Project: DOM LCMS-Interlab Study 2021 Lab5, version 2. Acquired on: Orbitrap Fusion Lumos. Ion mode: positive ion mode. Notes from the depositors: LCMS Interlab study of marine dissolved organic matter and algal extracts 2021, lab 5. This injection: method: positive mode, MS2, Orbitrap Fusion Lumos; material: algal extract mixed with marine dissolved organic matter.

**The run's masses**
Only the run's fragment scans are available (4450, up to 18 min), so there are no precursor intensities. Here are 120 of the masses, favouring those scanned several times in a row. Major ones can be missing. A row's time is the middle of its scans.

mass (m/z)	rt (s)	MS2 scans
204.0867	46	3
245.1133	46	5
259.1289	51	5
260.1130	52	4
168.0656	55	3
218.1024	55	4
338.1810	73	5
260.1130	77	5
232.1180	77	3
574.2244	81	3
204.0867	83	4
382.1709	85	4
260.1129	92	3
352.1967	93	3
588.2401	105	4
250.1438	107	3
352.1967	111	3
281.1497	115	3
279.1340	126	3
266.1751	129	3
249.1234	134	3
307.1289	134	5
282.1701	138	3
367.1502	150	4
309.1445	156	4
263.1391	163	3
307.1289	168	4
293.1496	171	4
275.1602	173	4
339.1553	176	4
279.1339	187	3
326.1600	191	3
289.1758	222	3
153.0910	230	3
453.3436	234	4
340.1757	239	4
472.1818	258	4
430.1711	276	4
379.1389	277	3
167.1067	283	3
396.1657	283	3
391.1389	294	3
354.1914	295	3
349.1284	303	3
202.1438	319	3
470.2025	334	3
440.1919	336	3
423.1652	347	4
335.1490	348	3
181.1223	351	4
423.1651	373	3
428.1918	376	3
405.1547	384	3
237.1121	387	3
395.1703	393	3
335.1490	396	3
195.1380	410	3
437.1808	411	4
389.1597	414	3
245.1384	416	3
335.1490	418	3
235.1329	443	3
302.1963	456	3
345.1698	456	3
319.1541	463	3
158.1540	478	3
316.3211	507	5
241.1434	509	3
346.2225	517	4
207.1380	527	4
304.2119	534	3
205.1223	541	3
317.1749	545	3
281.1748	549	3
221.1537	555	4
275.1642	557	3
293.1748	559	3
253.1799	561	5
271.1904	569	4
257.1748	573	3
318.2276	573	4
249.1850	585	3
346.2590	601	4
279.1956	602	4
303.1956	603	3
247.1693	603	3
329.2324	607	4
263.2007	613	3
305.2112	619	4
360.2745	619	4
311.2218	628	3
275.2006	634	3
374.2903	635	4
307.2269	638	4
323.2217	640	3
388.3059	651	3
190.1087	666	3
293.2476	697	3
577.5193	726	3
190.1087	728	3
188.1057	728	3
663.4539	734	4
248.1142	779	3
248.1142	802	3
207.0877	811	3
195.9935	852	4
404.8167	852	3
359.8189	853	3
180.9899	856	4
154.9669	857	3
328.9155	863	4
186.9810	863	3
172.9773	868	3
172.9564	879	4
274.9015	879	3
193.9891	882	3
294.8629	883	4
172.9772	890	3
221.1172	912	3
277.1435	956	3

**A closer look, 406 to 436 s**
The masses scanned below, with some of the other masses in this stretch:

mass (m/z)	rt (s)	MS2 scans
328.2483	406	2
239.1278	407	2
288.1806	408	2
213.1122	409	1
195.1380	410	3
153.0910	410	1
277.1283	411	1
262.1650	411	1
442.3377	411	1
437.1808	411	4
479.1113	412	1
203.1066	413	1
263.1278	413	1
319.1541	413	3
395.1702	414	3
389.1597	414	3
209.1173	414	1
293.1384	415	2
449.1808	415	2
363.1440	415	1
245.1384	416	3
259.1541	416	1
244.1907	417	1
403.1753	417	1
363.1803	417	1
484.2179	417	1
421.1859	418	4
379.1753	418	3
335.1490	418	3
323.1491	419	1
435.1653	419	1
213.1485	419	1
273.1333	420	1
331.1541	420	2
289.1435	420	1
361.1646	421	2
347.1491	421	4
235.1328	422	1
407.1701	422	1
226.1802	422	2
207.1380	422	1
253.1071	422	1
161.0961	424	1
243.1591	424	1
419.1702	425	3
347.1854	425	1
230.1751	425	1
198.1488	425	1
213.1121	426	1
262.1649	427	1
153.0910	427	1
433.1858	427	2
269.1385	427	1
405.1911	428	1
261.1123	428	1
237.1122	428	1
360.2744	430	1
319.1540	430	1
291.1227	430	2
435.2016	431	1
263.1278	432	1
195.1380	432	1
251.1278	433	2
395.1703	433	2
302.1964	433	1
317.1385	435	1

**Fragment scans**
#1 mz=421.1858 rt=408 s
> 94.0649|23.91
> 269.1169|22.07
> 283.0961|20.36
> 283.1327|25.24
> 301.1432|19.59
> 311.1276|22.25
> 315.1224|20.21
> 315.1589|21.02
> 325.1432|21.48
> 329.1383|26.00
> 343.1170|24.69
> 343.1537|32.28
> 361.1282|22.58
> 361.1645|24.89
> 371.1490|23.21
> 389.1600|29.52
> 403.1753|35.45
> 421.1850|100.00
C22H29O8+; most likely C22H28O8 as [M+H]+. No structure assigned.
Assigned peaks:
  269.1169 = C17H17O3+ (loss of C5H12O5)
  283.1327 = C18H19O3+ (loss of C4H10O5)
  301.1432 = C18H21O4+ (loss of C4H8O4)
  311.1276 = C19H19O4+
  315.1224 = C18H19O5+ (loss of C4H10O3)
  315.1589 = C19H23O4+ (loss of C3H6O4)
  325.1432 = C20H21O4+
  329.1383 = C19H21O5+ (loss of C3H8O3)
  343.1170 = C19H19O6+
  343.1537 = C20H23O5+ (loss of C2H6O3)
  361.1282 = C19H21O7+ (loss of C3H8O)
  361.1645 = C20H25O6+ (loss of C2H4O2)
  371.1490 = C21H23O6+
  403.1753 = C22H27O7+ (loss of H2O)
  421.1850 = C22H29O8+ precursor

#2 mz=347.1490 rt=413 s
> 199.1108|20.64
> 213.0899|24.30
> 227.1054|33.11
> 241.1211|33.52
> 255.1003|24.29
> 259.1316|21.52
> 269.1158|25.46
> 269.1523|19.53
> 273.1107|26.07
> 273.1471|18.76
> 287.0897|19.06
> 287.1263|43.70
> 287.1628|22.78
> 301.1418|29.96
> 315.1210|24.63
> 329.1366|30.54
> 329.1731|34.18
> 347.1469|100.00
C19H23O6+; most likely C19H22O6 as [M+H]+. No structure assigned.
Assigned peaks:
  199.1108 = C14H15O+ (loss of C5H8O5)
  213.0899 = C14H13O2+ (loss of C5H10O4)
  227.1054 = C15H15O2+ (loss of C4H8O4)
  241.1211 = C16H17O2+ (loss of C3H6O4)
  255.1003 = C16H15O3+ (loss of C3H8O3)
  259.1316 = C16H19O3+ (loss of C3H4O3)
  269.1158 = C17H17O3+ (loss of C2H6O3)
  269.1523 = C18H21O2+ (loss of CH2O4)
  273.1107 = C16H17O4+ (loss of C3H6O2)
  273.1471 = C17H21O3+ (loss of C2H2O3)
  287.1263 = C17H19O4+ (loss of C2H4O2)
  301.1418 = C18H21O4+ (loss of CH2O2)
  315.1210 = C18H19O5+ (loss of CH4O)
  347.1469 = C19H23O6+ precursor

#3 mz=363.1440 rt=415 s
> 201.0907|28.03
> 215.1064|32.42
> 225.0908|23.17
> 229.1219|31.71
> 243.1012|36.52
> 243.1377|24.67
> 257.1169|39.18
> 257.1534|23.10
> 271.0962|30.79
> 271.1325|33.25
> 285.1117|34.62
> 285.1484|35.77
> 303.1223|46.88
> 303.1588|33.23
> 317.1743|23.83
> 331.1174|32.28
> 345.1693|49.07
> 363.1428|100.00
C19H23O7+; most likely C19H22O7 as [M+H]+. No structure assigned.
Assigned peaks:
  201.0907 = C13H13O2+ (loss of C6H10O5)
  215.1064 = C14H15O2+ (loss of C5H8O5)
  225.0908 = C15H13O2+ (loss of C4H10O5)
  229.1219 = C15H17O2+ (loss of C4H6O5)
  243.1012 = C15H15O3+ (loss of C4H8O4)
  243.1377 = C16H19O2+ (loss of C3H4O5)
  257.1169 = C16H17O3+ (loss of C3H6O4)
  257.1534 = C17H21O2+ (loss of C2H2O5)
  271.0962 = C16H15O4+ (loss of C3H8O3)
  271.1325 = C17H19O3+ (loss of C2H4O4)
  285.1117 = C17H17O4+ (loss of C2H6O3)
  285.1484 = C18H21O3+ (loss of CH2O4)
  303.1223 = C17H19O5+ (loss of C2H4O2)
  331.1174 = C18H19O6+ (loss of CH4O)
  363.1428 = C19H23O7+ precursor

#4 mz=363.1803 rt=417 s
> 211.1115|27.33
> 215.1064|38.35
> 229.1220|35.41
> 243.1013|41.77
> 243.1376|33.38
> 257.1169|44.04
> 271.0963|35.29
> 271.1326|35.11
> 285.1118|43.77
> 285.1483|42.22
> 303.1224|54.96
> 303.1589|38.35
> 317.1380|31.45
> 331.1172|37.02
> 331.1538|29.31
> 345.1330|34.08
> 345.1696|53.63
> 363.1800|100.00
C20H27O6+; most likely C20H26O6 as [M+H]+. No structure assigned.
Assigned peaks:
  211.1115 = C15H15O+ (loss of C5H12O5)
  215.1064 = C14H15O2+ (loss of C6H12O4)
  229.1220 = C15H17O2+ (loss of C5H10O4)
  243.1013 = C15H15O3+ (loss of C5H12O3)
  243.1376 = C16H19O2+ (loss of C4H8O4)
  257.1169 = C16H17O3+ (loss of C4H10O3)
  271.1326 = C17H19O3+ (loss of C3H8O3)
  285.1118 = C17H17O4+
  285.1483 = C18H21O3+ (loss of C2H6O3)
  303.1224 = C17H19O5+ (loss of C3H8O)
  303.1589 = C18H23O4+ (loss of C2H4O2)
  317.1380 = C18H21O5+ (loss of C2H6O)
  331.1538 = C19H23O5+ (loss of CH4O)
  345.1696 = C20H25O5+ (loss of H2O)
  363.1800 = C20H27O6+ precursor

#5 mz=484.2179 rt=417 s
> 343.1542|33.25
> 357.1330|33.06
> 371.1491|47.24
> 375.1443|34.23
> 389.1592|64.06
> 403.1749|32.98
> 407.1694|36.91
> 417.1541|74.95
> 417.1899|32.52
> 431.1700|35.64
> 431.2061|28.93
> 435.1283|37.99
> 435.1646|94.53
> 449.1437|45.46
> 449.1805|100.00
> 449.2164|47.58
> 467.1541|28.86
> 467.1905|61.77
C23H34NO10+; most likely C23H30O10 as [M+NH4]+. No structure assigned.
Assigned peaks:
  343.1542 = C20H23O5+
  357.1330 = C20H21O6+
  371.1491 = C21H23O6+
  389.1592 = C21H25O7+
  403.1749 = C22H27O7+
  407.1694 = C21H27O8+ (loss of C2H7NO2)
  417.1541 = C22H25O8+
  431.1700 = C23H27O8+ (loss of 2 H2O + NH3)
  435.1646 = C22H27O9+
  449.1805 = C23H29O9+ (loss of H2O + NH3)
  467.1905 = C23H31O10+ (loss of NH3)

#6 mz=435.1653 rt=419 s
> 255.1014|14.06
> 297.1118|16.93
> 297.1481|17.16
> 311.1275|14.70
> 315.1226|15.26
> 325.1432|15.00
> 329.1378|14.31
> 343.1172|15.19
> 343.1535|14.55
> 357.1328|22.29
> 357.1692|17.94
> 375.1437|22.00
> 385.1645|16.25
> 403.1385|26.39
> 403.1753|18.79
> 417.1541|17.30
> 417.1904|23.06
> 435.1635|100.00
The ion is C22H27O9+.
Assigned peaks:
  255.1014 = C16H15O3+ (loss of C6H12O6)
  297.1118 = C18H17O4+ (loss of C4H10O5)
  297.1481 = C19H21O3+ (loss of C3H6O6)
  311.1275 = C19H19O4+ (loss of C3H8O5)
  315.1226 = C18H19O5+ (loss of C4H8O4)
  325.1432 = C20H21O4+ (loss of C2H6O5)
  329.1378 = C19H21O5+ (loss of C3H6O4)
  343.1172 = C19H19O6+ (loss of C3H8O3)
  343.1535 = C20H23O5+ (loss of C2H4O4)
  357.1328 = C20H21O6+ (loss of C2H6O3)
  357.1692 = C21H25O5+ (loss of CH2O4)
  375.1437 = C20H23O7+ (loss of C2H4O2)
  403.1385 = C21H23O8+ (loss of CH4O)
  417.1541 = C22H25O8+ (loss of H2O)
  435.1635 = C22H27O9+ precursor

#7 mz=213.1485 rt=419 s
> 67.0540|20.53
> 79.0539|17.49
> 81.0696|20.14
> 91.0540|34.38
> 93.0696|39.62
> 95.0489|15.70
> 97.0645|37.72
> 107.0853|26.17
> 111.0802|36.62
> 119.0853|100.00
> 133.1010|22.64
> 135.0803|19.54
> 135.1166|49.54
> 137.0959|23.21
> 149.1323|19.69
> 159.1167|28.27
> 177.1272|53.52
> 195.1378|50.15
C12H21O3+; most likely C12H20O3 as [M+H]+. No structure assigned.
Assigned peaks:
  67.0540 = C5H7+ (loss of C7H14O3)
  79.0539 = C6H7+ (loss of C6H14O3)
  81.0696 = C6H9+ (loss of C6H12O3)
  91.0540 = C7H7+
  93.0696 = C7H9+ (loss of C5H12O3)
  95.0489 = C6H7O+ (loss of C6H14O2)
  97.0645 = C6H9O+ (loss of C6H12O2)
  107.0853 = C8H11+ (loss of C4H10O3)
  111.0802 = C7H11O+ (loss of C5H10O2)
  119.0853 = C9H11+
  133.1010 = C10H13+
  135.0803 = C9H11O+
  135.1166 = C10H15+ (loss of C2H6O3)
  137.0959 = C9H13O+ (loss of C3H8O2)
  149.1323 = C11H17+ (loss of CH2O2 + H2O)
  159.1167 = C12H15+ (loss of 3 H2O)
  177.1272 = C12H17O+ (loss of 2 H2O)
  195.1378 = C12H19O2+ (loss of H2O)

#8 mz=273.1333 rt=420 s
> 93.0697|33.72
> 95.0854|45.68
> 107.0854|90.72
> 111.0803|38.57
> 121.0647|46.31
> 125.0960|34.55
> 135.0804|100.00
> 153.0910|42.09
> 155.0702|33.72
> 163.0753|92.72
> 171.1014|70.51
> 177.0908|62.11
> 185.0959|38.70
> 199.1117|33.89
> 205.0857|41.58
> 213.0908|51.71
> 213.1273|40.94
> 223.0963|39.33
C13H21O6+; most likely C13H20O6 as [M+H]+. No structure assigned.
Assigned peaks:
  93.0697 = C7H9+ (loss of C6H12O6)
  95.0854 = C7H11+ (loss of C6H10O6)
  107.0854 = C8H11+ (loss of C5H10O6)
  111.0803 = C7H11O+ (loss of C6H10O5)
  121.0647 = C8H9O+ (loss of C5H12O5)
  125.0960 = C8H13O+ (loss of C5H8O5)
  135.0804 = C9H11O+ (loss of C4H10O5)
  153.0910 = C9H13O2+ (loss of C4H8O4)
  155.0702 = C8H11O3+ (loss of C5H10O3)
  163.0753 = C10H11O2+
  171.1014 = C9H15O3+ (loss of C4H6O3)
  177.0908 = C11H13O2+
  205.0857 = C12H13O3+
  223.0963 = C12H15O4+

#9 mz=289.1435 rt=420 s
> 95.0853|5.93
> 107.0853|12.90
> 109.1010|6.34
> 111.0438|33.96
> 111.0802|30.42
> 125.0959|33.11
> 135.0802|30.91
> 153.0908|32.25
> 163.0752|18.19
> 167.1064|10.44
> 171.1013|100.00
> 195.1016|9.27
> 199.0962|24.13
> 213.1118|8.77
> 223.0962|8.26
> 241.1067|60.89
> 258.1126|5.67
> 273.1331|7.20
The ion is C17H21O4+.
Assigned peaks:
  95.0853 = C7H11+ (loss of C10H10O4)
  107.0853 = C8H11+ (loss of C9H10O4)
  109.1010 = C8H13+ (loss of C9H8O4)
  111.0438 = C6H7O2+ (loss of C11H14O2)
  111.0802 = C7H11O+ (loss of C10H10O3)
  125.0959 = C8H13O+ (loss of C9H8O3)
  135.0802 = C9H11O+ (loss of C8H10O3)
  153.0908 = C9H13O2+ (loss of C8H8O2)
  163.0752 = C10H11O2+ (loss of C7H10O2)
  167.1064 = C10H15O2+ (loss of C7H6O2)
  171.1013 = C9H15O3+ (loss of C8H6O)
  195.1016 = C11H15O3+ (loss of C6H6O)
  199.0962 = C10H15O4+ (loss of C7H6)
  213.1118 = C11H17O4+ (loss of C6H4)
  223.0962 = C12H15O4+ (loss of C5H6)

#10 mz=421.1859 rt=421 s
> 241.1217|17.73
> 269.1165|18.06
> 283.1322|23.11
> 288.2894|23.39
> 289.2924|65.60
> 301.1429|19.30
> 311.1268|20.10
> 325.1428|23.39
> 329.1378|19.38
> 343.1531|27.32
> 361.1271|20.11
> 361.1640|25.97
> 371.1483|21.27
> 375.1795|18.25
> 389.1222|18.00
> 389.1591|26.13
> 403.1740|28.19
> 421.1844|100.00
C22H29O8+; most likely C22H28O8 as [M+H]+. No structure assigned.
Assigned peaks:
  241.1217 = C16H17O2+ (loss of C6H12O6)
  269.1165 = C17H17O3+ (loss of C5H12O5)
  283.1322 = C18H19O3+ (loss of C4H10O5)
  301.1429 = C18H21O4+ (loss of C4H8O4)
  311.1268 = C19H19O4+
  325.1428 = C20H21O4+
  329.1378 = C19H21O5+ (loss of C3H8O3)
  343.1531 = C20H23O5+ (loss of C2H6O3)
  361.1271 = C19H21O7+ (loss of C3H8O)
  361.1640 = C20H25O6+ (loss of C2H4O2)
  371.1483 = C21H23O6+
  375.1795 = C21H27O6+ (loss of CH2O2)
  389.1591 = C21H25O7+ (loss of CH4O)
  403.1740 = C22H27O7+ (loss of H2O)
  421.1844 = C22H29O8+ precursor

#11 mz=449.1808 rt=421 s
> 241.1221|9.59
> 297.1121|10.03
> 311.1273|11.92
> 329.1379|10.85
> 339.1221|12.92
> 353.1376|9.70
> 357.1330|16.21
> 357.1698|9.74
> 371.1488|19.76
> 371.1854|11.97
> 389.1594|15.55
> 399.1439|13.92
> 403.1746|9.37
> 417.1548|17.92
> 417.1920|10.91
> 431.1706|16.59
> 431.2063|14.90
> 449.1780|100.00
Comes out with scan 5, and the two masses fit one molecule, C23H30O10, as [M+NH4]+ there and [M+H-H2O]+ here. So this ion is probably C23H29O9+.
Assigned peaks:
  241.1221 = C16H17O2+
  297.1121 = C18H17O4+ (loss of C5H12O5)
  311.1273 = C19H19O4+ (loss of C4H10O5)
  329.1379 = C19H21O5+ (loss of C4H8O4)
  339.1221 = C20H19O5+
  353.1376 = C21H21O5+
  357.1330 = C20H21O6+ (loss of C3H8O3)
  357.1698 = C21H25O5+ (loss of C2H4O4)
  371.1488 = C21H23O6+ (loss of C2H6O3)
  371.1854 = C22H27O5+ (loss of CH2O4)
  389.1594 = C21H25O7+ (loss of C2H4O2)
  399.1439 = C22H23O7+
  403.1746 = C22H27O7+ (loss of CH2O2)
  449.1780 = C23H29O9+ precursor

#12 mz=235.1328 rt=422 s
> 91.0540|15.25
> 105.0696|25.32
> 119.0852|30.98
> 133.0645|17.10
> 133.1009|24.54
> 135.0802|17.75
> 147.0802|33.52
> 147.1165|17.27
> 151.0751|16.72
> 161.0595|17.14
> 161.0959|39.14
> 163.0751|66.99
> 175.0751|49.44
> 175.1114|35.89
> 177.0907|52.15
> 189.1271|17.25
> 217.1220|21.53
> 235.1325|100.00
The ion is C14H19O3+.
Assigned peaks:
  91.0540 = C7H7+ (loss of C7H12O3)
  105.0696 = C8H9+ (loss of C6H10O3)
  119.0852 = C9H11+ (loss of C5H8O3)
  133.0645 = C9H9O+ (loss of C5H10O2)
  133.1009 = C10H13+ (loss of C4H6O3)
  135.0802 = C9H11O+ (loss of C5H8O2)
  147.0802 = C10H11O+ (loss of C4H8O2)
  147.1165 = C11H15+ (loss of C3H4O3)
  151.0751 = C9H11O2+ (loss of C5H8O)
  161.0595 = C10H9O2+ (loss of C4H10O)
  161.0959 = C11H13O+ (loss of C3H6O2)
  163.0751 = C10H11O2+ (loss of C4H8O)
  175.0751 = C11H11O2+ (loss of C3H8O)
  175.1114 = C12H15O+ (loss of C2H4O2)
  177.0907 = C11H13O2+ (loss of C3H6O)
  189.1271 = C13H17O+ (loss of CH2O2)
  217.1220 = C14H17O2+ (loss of H2O)
  235.1325 = C14H19O3+ precursor

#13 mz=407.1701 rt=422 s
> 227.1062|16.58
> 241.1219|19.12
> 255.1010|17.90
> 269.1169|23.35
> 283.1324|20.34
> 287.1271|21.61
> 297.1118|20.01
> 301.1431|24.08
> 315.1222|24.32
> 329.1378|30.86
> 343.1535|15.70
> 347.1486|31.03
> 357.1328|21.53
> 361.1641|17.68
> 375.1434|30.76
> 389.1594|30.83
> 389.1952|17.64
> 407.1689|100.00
C21H27O8+; most likely C21H26O8 as [M+H]+. No structure assigned.
Assigned peaks:
  227.1062 = C15H15O2+ (loss of C6H12O6)
  241.1219 = C16H17O2+ (loss of C5H10O6)
  255.1010 = C16H15O3+ (loss of C5H12O5)
  269.1169 = C17H17O3+ (loss of C4H10O5)
  283.1324 = C18H19O3+ (loss of C3H8O5)
  287.1271 = C17H19O4+ (loss of C4H8O4)
  297.1118 = C18H17O4+
  301.1431 = C18H21O4+ (loss of C3H6O4)
  315.1222 = C18H19O5+ (loss of C3H8O3)
  329.1378 = C19H21O5+ (loss of C2H6O3)
  343.1535 = C20H23O5+ (loss of CH2O2 + H2O)
  347.1486 = C19H23O6+ (loss of C2H4O2)
  357.1328 = C20H21O6+
  361.1641 = C20H25O6+ (loss of CH2O2)
  375.1434 = C20H23O7+ (loss of CH4O)
  389.1594 = C21H25O7+ (loss of H2O)
  407.1689 = C21H27O8+ precursor

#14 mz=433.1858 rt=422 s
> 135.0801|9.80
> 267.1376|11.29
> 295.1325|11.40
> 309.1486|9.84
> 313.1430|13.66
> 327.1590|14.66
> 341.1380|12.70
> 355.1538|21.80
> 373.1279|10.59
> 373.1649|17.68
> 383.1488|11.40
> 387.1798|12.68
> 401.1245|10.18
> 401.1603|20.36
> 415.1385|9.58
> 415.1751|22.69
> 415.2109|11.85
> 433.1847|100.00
C23H29O8+; most likely C23H28O8 as [M+H]+. No structure assigned.
Assigned peaks:
  135.0801 = C9H11O+
  267.1376 = C18H19O2+ (loss of C5H10O6)
  295.1325 = C19H19O3+ (loss of C4H10O5)
  309.1486 = C20H21O3+ (loss of C3H8O5)
  313.1430 = C19H21O4+ (loss of C4H8O4)
  327.1590 = C20H23O4+ (loss of C3H6O4)
  341.1380 = C20H21O5+ (loss of C3H8O3)
  355.1538 = C21H23O5+ (loss of C2H6O3)
  373.1279 = C20H21O7+ (loss of C3H8O)
  383.1488 = C22H23O6+
  387.1798 = C22H27O6+ (loss of CH2O2)
  415.1751 = C23H27O7+ (loss of H2O)
  433.1847 = C23H29O8+ precursor

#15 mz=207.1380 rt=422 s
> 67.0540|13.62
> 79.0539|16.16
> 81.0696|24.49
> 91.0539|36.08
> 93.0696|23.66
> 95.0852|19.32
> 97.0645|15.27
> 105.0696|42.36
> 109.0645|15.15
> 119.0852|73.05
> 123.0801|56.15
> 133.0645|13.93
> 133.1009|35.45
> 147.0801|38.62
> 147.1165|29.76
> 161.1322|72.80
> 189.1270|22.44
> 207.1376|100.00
The ion is C13H19O2+.
Assigned peaks:
  67.0540 = C5H7+ (loss of C8H12O2)
  79.0539 = C6H7+ (loss of C7H12O2)
  81.0696 = C6H9+ (loss of C7H10O2)
  91.0539 = C7H7+ (loss of C6H12O2)
  93.0696 = C7H9+ (loss of C6H10O2)
  95.0852 = C7H11+ (loss of C6H8O2)
  97.0645 = C6H9O+ (loss of C7H10O)
  105.0696 = C8H9+ (loss of C5H10O2)
  109.0645 = C7H9O+ (loss of C6H10O)
  119.0852 = C9H11+ (loss of C4H8O2)
  123.0801 = C8H11O+ (loss of C5H8O)
  133.0645 = C9H9O+ (loss of C4H10O)
  133.1009 = C10H13+ (loss of C3H6O2)
  147.0801 = C10H11O+ (loss of C3H8O)
  147.1165 = C11H15+ (loss of C2H4O2)
  161.1322 = C12H17+ (loss of CH2O2)
  189.1270 = C13H17O+ (loss of H2O)
  207.1376 = C13H19O2+ precursor

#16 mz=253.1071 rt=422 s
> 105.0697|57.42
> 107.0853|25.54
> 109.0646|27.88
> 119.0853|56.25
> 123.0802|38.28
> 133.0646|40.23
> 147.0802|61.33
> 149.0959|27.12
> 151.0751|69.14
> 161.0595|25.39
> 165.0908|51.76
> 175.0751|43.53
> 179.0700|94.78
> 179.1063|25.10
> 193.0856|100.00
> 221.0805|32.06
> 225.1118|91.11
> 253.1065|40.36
The ion is C13H17O5+.
Assigned peaks:
  105.0697 = C8H9+ (loss of C5H8O5)
  107.0853 = C8H11+ (loss of C5H6O5)
  109.0646 = C7H9O+ (loss of C6H8O4)
  119.0853 = C9H11+ (loss of C4H6O5)
  123.0802 = C8H11O+ (loss of C5H6O4)
  133.0646 = C9H9O+ (loss of C4H8O4)
  147.0802 = C10H11O+ (loss of C3H6O4)
  149.0959 = C10H13O+ (loss of C3H4O4)
  151.0751 = C9H11O2+ (loss of C4H6O3)
  161.0595 = C10H9O2+ (loss of C3H8O3)
  165.0908 = C10H13O2+ (loss of C3H4O3)
  175.0751 = C11H11O2+ (loss of C2H6O3)
  179.0700 = C10H11O3+ (loss of C3H6O2)
  179.1063 = C11H15O2+ (loss of C2H2O3)
  193.0856 = C11H13O3+ (loss of C2H4O2)
  221.0805 = C12H13O4+ (loss of CH4O)
  225.1118 = C12H17O4+ (loss of CO)
  253.1065 = C13H17O5+ precursor

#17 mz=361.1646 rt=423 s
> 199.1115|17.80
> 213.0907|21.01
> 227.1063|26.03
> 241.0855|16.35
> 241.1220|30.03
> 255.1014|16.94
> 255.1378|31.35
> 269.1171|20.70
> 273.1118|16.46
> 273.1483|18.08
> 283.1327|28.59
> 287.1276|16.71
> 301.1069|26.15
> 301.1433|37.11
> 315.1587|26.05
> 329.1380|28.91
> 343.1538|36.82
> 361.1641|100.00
The ion is C20H25O6+.
Assigned peaks:
  199.1115 = C14H15O+ (loss of C6H10O5)
  213.0907 = C14H13O2+ (loss of C6H12O4)
  227.1063 = C15H15O2+ (loss of C5H10O4)
  241.0855 = C15H13O3+ (loss of C5H12O3)
  241.1220 = C16H17O2+ (loss of C4H8O4)
  255.1014 = C16H15O3+ (loss of C4H10O3)
  255.1378 = C17H19O2+ (loss of C3H6O4)
  269.1171 = C17H17O3+ (loss of C3H8O3)
  273.1118 = C16H17O4+ (loss of C4H8O2)
  273.1483 = C17H21O3+ (loss of C3H4O3)
  283.1327 = C18H19O3+ (loss of C2H6O3)
  287.1276 = C17H19O4+ (loss of C3H6O2)
  301.1069 = C17H17O5+ (loss of C3H8O)
  301.1433 = C18H21O4+ (loss of C2H4O2)
  315.1587 = C19H23O4+ (loss of CH2O2)
  329.1380 = C19H21O5+ (loss of CH4O)
  343.1538 = C20H23O5+ (loss of H2O)
  361.1641 = C20H25O6+ precursor

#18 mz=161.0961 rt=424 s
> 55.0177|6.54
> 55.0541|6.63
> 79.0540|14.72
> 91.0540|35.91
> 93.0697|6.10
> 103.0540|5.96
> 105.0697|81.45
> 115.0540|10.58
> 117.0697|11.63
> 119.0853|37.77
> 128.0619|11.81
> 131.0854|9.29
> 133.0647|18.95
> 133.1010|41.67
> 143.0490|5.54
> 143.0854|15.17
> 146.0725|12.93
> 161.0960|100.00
The ion is C11H13O+.
Assigned peaks:
  55.0177 = C3H3O+ (loss of C8H10)
  55.0541 = C4H7+ (loss of C7H6O)
  79.0540 = C6H7+ (loss of C5H6O)
  91.0540 = C7H7+ (loss of C4H6O)
  93.0697 = C7H9+ (loss of C4H4O)
  103.0540 = C8H7+ (loss of C3H6O)
  105.0697 = C8H9+ (loss of C3H4O)
  115.0540 = C9H7+ (loss of C2H6O)
  117.0697 = C9H9+ (loss of C2H4O)
  119.0853 = C9H11+ (loss of C2H2O)
  128.0619 = C10H8+•
  131.0854 = C10H11+ (loss of CH2O)
  133.0647 = C9H9O+ (loss of C2H4)
  133.1010 = C10H13+ (loss of CO)
  143.0854 = C11H11+ (loss of H2O)
  146.0725 = C10H10O+•
  161.0960 = C11H13O+ precursor

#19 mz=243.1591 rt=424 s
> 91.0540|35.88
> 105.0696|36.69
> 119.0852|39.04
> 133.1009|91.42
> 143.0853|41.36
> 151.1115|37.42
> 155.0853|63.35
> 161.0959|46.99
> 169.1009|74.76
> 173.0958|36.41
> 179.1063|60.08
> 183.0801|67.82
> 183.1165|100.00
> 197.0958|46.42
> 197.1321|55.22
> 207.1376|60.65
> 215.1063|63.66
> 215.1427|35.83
C13H23O4+; most likely C13H22O4 as [M+H]+. No structure assigned.
Assigned peaks:
  91.0540 = C7H7+
  105.0696 = C8H9+
  119.0852 = C9H11+
  133.1009 = C10H13+
  143.0853 = C11H11+
  151.1115 = C10H15O+ (loss of C3H8O3)
  155.0853 = C12H11+
  161.0959 = C11H13O+
  173.0958 = C12H13O+
  179.1063 = C11H15O2+
  207.1376 = C13H19O2+ (loss of 2 H2O)

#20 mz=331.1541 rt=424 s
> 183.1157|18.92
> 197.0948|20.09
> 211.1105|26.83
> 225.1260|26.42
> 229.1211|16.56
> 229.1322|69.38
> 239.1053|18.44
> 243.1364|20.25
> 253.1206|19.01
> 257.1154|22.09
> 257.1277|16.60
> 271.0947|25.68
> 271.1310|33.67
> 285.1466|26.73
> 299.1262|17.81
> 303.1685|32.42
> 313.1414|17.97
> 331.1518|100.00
The ion is C19H23O5+.

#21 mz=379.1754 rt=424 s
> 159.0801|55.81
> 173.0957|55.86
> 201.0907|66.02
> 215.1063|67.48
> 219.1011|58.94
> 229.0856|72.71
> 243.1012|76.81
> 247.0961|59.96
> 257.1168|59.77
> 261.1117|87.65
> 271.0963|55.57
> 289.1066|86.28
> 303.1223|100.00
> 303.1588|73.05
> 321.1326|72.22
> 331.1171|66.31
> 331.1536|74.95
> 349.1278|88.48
C20H27O7+; most likely C20H26O7 as [M+H]+. No structure assigned.
Assigned peaks:
  159.0801 = C11H11O+
  173.0957 = C12H13O+
  201.0907 = C13H13O2+ (loss of C7H14O5)
  215.1063 = C14H15O2+ (loss of C6H12O5)
  219.1011 = C13H15O3+ (loss of C7H12O4)
  229.0856 = C14H13O3+ (loss of C6H14O4)
  243.1012 = C15H15O3+ (loss of C5H12O4)
  247.0961 = C14H15O4+ (loss of C6H12O3)
  257.1168 = C16H17O3+ (loss of C4H10O4)
  261.1117 = C15H17O4+ (loss of C5H10O3)
  289.1066 = C16H17O5+ (loss of C4H10O2)
  303.1223 = C17H19O5+ (loss of C3H8O2)
  303.1588 = C18H23O4+ (loss of C2H4O3)
  321.1326 = C17H21O6+ (loss of C3H6O)
  331.1171 = C18H19O6+
  331.1536 = C19H23O5+ (loss of CH4O2)
  349.1278 = C18H21O7+ (loss of C2H6)

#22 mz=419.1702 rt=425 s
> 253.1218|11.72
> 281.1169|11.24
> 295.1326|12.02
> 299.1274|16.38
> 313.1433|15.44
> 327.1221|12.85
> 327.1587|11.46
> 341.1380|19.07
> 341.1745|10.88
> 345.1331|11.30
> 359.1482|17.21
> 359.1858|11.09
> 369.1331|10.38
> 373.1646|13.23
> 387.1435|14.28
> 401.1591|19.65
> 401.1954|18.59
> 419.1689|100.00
Best ion formula, uncertain: C22H27O8+.
Assigned peaks:
  253.1218 = C17H17O2+ (loss of C5H10O6)
  281.1169 = C18H17O3+ (loss of C4H10O5)
  295.1326 = C19H19O3+ (loss of C3H8O5)
  299.1274 = C18H19O4+ (loss of C4H8O4)
  313.1433 = C19H21O4+ (loss of C3H6O4)
  327.1221 = C19H19O5+ (loss of C3H8O3)
  327.1587 = C20H23O4+ (loss of C2H4O4)
  341.1380 = C20H21O5+ (loss of C2H6O3)
  341.1745 = C21H25O4+ (loss of CH2O4)
  345.1331 = C19H21O6+ (loss of C3H6O2)
  359.1482 = C20H23O6+ (loss of C2H4O2)
  369.1331 = C21H21O6+
  373.1646 = C21H25O6+ (loss of CH2O2)
  387.1435 = C21H23O7+ (loss of CH4O)
  401.1591 = C22H25O7+ (loss of H2O)
  419.1689 = C22H27O8+ precursor

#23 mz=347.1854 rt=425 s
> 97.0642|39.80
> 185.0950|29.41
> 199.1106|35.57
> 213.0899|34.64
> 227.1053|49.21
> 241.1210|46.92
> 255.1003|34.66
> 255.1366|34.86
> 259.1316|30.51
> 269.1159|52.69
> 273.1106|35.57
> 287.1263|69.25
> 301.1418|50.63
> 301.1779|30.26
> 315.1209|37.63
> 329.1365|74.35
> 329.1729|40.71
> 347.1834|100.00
The ion is C20H27O5+.
Assigned peaks:
  97.0642 = C6H9O+
  185.0950 = C13H13O+ (loss of C7H14O4)
  199.1106 = C14H15O+ (loss of C6H12O4)
  213.0899 = C14H13O2+ (loss of C6H14O3)
  227.1053 = C15H15O2+ (loss of C5H12O3)
  241.1210 = C16H17O2+ (loss of C4H10O3)
  255.1366 = C17H19O2+ (loss of C3H8O3)
  259.1316 = C16H19O3+ (loss of C4H8O2)
  269.1159 = C17H17O3+
  273.1106 = C16H17O4+ (loss of C4H10O)
  287.1263 = C17H19O4+ (loss of C3H8O)
  301.1418 = C18H21O4+ (loss of C2H6O)
  347.1834 = C20H27O5+ precursor

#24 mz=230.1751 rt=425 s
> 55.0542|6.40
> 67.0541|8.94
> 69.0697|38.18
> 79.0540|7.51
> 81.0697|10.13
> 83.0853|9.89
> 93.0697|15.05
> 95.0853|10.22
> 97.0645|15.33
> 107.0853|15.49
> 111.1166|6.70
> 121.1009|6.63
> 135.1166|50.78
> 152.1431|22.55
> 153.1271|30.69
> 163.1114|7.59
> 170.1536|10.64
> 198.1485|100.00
C12H24NO3+; most likely C12H23NO3 as [M+H]+. No structure assigned. Class: Fatty Acyls.
Assigned peaks:
  55.0542 = C4H7+ (loss of C8H17NO3)
  67.0541 = C5H7+ (loss of C7H17NO3)
  69.0697 = C5H9+ (loss of C7H15NO3)
  79.0540 = C6H7+
  81.0697 = C6H9+ (loss of C6H15NO3)
  83.0853 = C6H11+ (loss of C6H13NO3)
  93.0697 = C7H9+
  95.0853 = C7H11+ (loss of C5H13NO3)
  97.0645 = C6H9O+ (loss of C6H15NO2)
  107.0853 = C8H11+
  111.1166 = C8H15+ (loss of C4H9NO3)
  121.1009 = C9H13+
  135.1166 = C10H15+
  152.1431 = C10H18N+ (loss of C2H6O3)
  153.1271 = C10H17O+ (loss of C2H7NO2)
  163.1114 = C11H15O+
  170.1536 = C10H20NO+ (loss of C2H4O2)
  198.1485 = C11H20NO2+ (loss of CH4O)

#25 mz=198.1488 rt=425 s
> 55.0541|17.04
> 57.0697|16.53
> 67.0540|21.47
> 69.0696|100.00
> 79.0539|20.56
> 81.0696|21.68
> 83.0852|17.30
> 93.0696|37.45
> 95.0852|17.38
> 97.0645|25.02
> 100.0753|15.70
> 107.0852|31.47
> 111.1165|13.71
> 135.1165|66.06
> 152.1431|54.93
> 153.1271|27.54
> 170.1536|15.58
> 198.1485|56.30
The ion is C11H20NO2+.
Assigned peaks:
  55.0541 = C4H7+ (loss of C7H13NO2)
  57.0697 = C4H9+ (loss of C7H11NO2)
  67.0540 = C5H7+ (loss of C6H13NO2)
  69.0696 = C5H9+ (loss of C6H11NO2)
  79.0539 = C6H7+ (loss of C5H13NO2)
  81.0696 = C6H9+ (loss of C5H11NO2)
  83.0852 = C6H11+ (loss of C5H9NO2)
  93.0696 = C7H9+ (loss of C4H11NO2)
  95.0852 = C7H11+ (loss of C4H9NO2)
  97.0645 = C6H9O+ (loss of C5H11NO)
  100.0753 = C5H10NO+ (loss of C6H10O)
  107.0852 = C8H11+ (loss of C3H9NO2)
  111.1165 = C8H15+ (loss of C3H5NO2)
  135.1165 = C10H15+ (loss of CH5NO2)
  152.1431 = C10H18N+ (loss of CH2O2)
  153.1271 = C10H17O+ (loss of CH3NO)
  170.1536 = C10H20NO+ (loss of CO)
  198.1485 = C11H20NO2+ precursor

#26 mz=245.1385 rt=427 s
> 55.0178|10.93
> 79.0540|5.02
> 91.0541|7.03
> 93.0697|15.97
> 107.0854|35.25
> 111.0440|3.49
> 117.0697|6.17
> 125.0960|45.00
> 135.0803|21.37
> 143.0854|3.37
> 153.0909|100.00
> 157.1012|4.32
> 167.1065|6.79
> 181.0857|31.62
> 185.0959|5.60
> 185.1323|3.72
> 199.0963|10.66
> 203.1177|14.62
[M+H]+ of C12H20O5; a weak lead is dimethyl 4-oxodecanedioate, COC(=O)CCCCCC(=O)CCC(=O)OC or something close to it.
Assigned peaks:
  55.0178 = C3H3O+ (loss of C9H18O4)
  79.0540 = C6H7+ (loss of C6H14O5)
  91.0541 = C7H7+
  93.0697 = C7H9+ (loss of C5H12O5)
  107.0854 = C8H11+ (loss of C4H10O5)
  117.0697 = C9H9+
  125.0960 = C8H13O+ (loss of C4H8O4)
  135.0803 = C9H11O+
  153.0909 = C9H13O2+ (loss of C3H8O3)
  167.1065 = C10H15O2+ (loss of C2H6O3)
  181.0857 = C10H13O3+
  199.0963 = C10H15O4+ (loss of C2H6O)
Chance of each structure for C12H20O5 [M+H]+:
  dimethyl 4-oxodecanedioate, COC(=O)CCCCCC(=O)CCC(=O)OC 0.38
  dimethyl 5-oxodecanedioate, COC(=O)CCCCC(=O)CCCC(=O)OC 0.04
  dimethyl 2-(3-oxobutyl)hexanedioate, COC(=O)CCCC(CCC(C)=O)C(=O)OC 0.03
  not listed 0.55

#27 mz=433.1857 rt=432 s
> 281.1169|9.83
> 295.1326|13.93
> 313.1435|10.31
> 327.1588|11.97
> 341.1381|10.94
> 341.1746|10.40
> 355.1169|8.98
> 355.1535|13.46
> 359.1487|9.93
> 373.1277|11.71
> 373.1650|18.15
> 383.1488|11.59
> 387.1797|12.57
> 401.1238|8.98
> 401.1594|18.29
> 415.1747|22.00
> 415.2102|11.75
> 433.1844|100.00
C23H29O8+; most likely C23H28O8 as [M+H]+. No structure assigned.
Assigned peaks:
  281.1169 = C18H17O3+ (loss of C5H12O5)
  295.1326 = C19H19O3+ (loss of C4H10O5)
  313.1435 = C19H21O4+ (loss of C4H8O4)
  327.1588 = C20H23O4+ (loss of C3H6O4)
  341.1381 = C20H21O5+ (loss of C3H8O3)
  341.1746 = C21H25O4+ (loss of C2H4O4)
  355.1169 = C20H19O6+
  355.1535 = C21H23O5+ (loss of C2H6O3)
  359.1487 = C20H23O6+ (loss of C3H6O2)
  373.1277 = C20H21O7+ (loss of C3H8O)
  383.1488 = C22H23O6+
  387.1797 = C22H27O6+ (loss of CH2O2)
  401.1594 = C22H25O7+ (loss of CH4O)
  415.1747 = C23H27O7+ (loss of H2O)
  433.1844 = C23H29O8+ precursor

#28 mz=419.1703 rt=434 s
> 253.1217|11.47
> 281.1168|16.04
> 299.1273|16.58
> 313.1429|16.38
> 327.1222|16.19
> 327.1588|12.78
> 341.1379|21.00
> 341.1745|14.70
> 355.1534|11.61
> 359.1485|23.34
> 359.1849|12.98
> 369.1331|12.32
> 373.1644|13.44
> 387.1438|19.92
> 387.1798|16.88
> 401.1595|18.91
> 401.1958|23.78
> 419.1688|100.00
The ion is C22H27O8+.
Assigned peaks:
  253.1217 = C17H17O2+ (loss of C5H10O6)
  281.1168 = C18H17O3+ (loss of C4H10O5)
  299.1273 = C18H19O4+ (loss of C4H8O4)
  313.1429 = C19H21O4+ (loss of C3H6O4)
  327.1222 = C19H19O5+ (loss of C3H8O3)
  327.1588 = C20H23O4+ (loss of C2H4O4)
  341.1379 = C20H21O5+ (loss of C2H6O3)
  341.1745 = C21H25O4+ (loss of CH2O4)
  355.1534 = C21H23O5+ (loss of CH2O2 + H2O)
  359.1485 = C20H23O6+ (loss of C2H4O2)
  369.1331 = C21H21O6+
  373.1644 = C21H25O6+ (loss of CH2O2)
  387.1438 = C21H23O7+ (loss of CH4O)
  401.1595 = C22H25O7+ (loss of H2O)
  419.1688 = C22H27O8+ precursor

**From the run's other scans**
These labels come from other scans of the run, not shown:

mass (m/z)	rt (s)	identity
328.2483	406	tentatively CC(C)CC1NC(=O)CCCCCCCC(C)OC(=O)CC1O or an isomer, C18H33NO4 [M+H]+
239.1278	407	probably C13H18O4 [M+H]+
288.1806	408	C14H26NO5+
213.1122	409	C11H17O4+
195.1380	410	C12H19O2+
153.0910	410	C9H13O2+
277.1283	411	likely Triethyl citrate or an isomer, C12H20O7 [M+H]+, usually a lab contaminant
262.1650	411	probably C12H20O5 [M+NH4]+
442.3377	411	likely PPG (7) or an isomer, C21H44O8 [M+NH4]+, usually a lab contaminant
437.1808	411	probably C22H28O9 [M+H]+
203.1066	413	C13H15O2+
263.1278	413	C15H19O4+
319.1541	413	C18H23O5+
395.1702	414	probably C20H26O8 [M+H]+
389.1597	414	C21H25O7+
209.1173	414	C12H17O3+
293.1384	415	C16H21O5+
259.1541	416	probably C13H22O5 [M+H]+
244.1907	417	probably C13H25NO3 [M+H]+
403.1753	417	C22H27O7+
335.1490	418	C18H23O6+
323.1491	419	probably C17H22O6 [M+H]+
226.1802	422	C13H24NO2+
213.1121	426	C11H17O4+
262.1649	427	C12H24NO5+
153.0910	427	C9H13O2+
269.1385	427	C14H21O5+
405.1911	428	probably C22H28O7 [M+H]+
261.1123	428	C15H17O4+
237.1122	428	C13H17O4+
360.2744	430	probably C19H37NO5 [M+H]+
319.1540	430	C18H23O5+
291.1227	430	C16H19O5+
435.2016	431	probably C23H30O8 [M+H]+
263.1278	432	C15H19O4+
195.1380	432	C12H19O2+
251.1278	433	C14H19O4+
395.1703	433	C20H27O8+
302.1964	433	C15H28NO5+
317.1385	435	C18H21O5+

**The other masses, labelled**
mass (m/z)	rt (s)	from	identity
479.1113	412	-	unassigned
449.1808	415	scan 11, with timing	probably [M+H-H2O]+ of the molecule that gives 484.2179 (C23H30O10)
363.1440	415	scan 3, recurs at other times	probably C19H22O7 [M+H]+ (perhaps background, or a peak's tail)
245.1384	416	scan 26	tentatively dimethyl 4-oxodecanedioate or an isomer, C12H20O5 [M+H]+
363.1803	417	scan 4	probably C20H26O6 [M+H]+
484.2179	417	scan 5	probably C23H30O10 [M+NH4]+
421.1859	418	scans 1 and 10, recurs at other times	probably C22H28O8 [M+H]+ (perhaps background, or a peak's tail)
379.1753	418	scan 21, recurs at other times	probably C20H26O7 [M+H]+ (perhaps background, or a peak's tail)
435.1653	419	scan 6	C22H27O9+
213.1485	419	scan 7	probably C12H20O3 [M+H]+
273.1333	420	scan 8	probably C13H20O6 [M+H]+
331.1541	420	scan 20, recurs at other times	probably C19H23O5+ (perhaps background, or a peak's tail)
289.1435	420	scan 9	C17H21O4+
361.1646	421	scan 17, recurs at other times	C20H25O6+ (perhaps background, or a peak's tail)
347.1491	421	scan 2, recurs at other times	probably C19H22O6 [M+H]+ (perhaps background, or a peak's tail)
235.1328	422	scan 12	C14H19O3+
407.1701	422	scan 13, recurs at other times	probably C21H26O8 [M+H]+ (perhaps background, or a peak's tail)
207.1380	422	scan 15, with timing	probably [M+H-2H2O]+ of the molecule that gives 243.1591 (C13H22O4)
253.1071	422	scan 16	C13H17O5+
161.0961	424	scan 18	C11H13O+
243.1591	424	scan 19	probably C13H22O4 [M+H]+
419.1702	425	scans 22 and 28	tentatively C22H27O8+
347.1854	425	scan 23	C20H27O5+
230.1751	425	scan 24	probably C12H23NO3 [M+H]+
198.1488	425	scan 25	C11H20NO2+
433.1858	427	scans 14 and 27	probably C23H28O8 [M+H]+

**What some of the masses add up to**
- At 417 s, 2 masses probably come from one molecule, C23H30O10: 484.2179 [M+NH4]+ and 449.1808 [M+H-H2O]+.
- At 424 s, 2 masses probably come from one molecule, C13H22O4: 243.1591 [M+H]+ and 207.1380 [M+H-2H2O]+.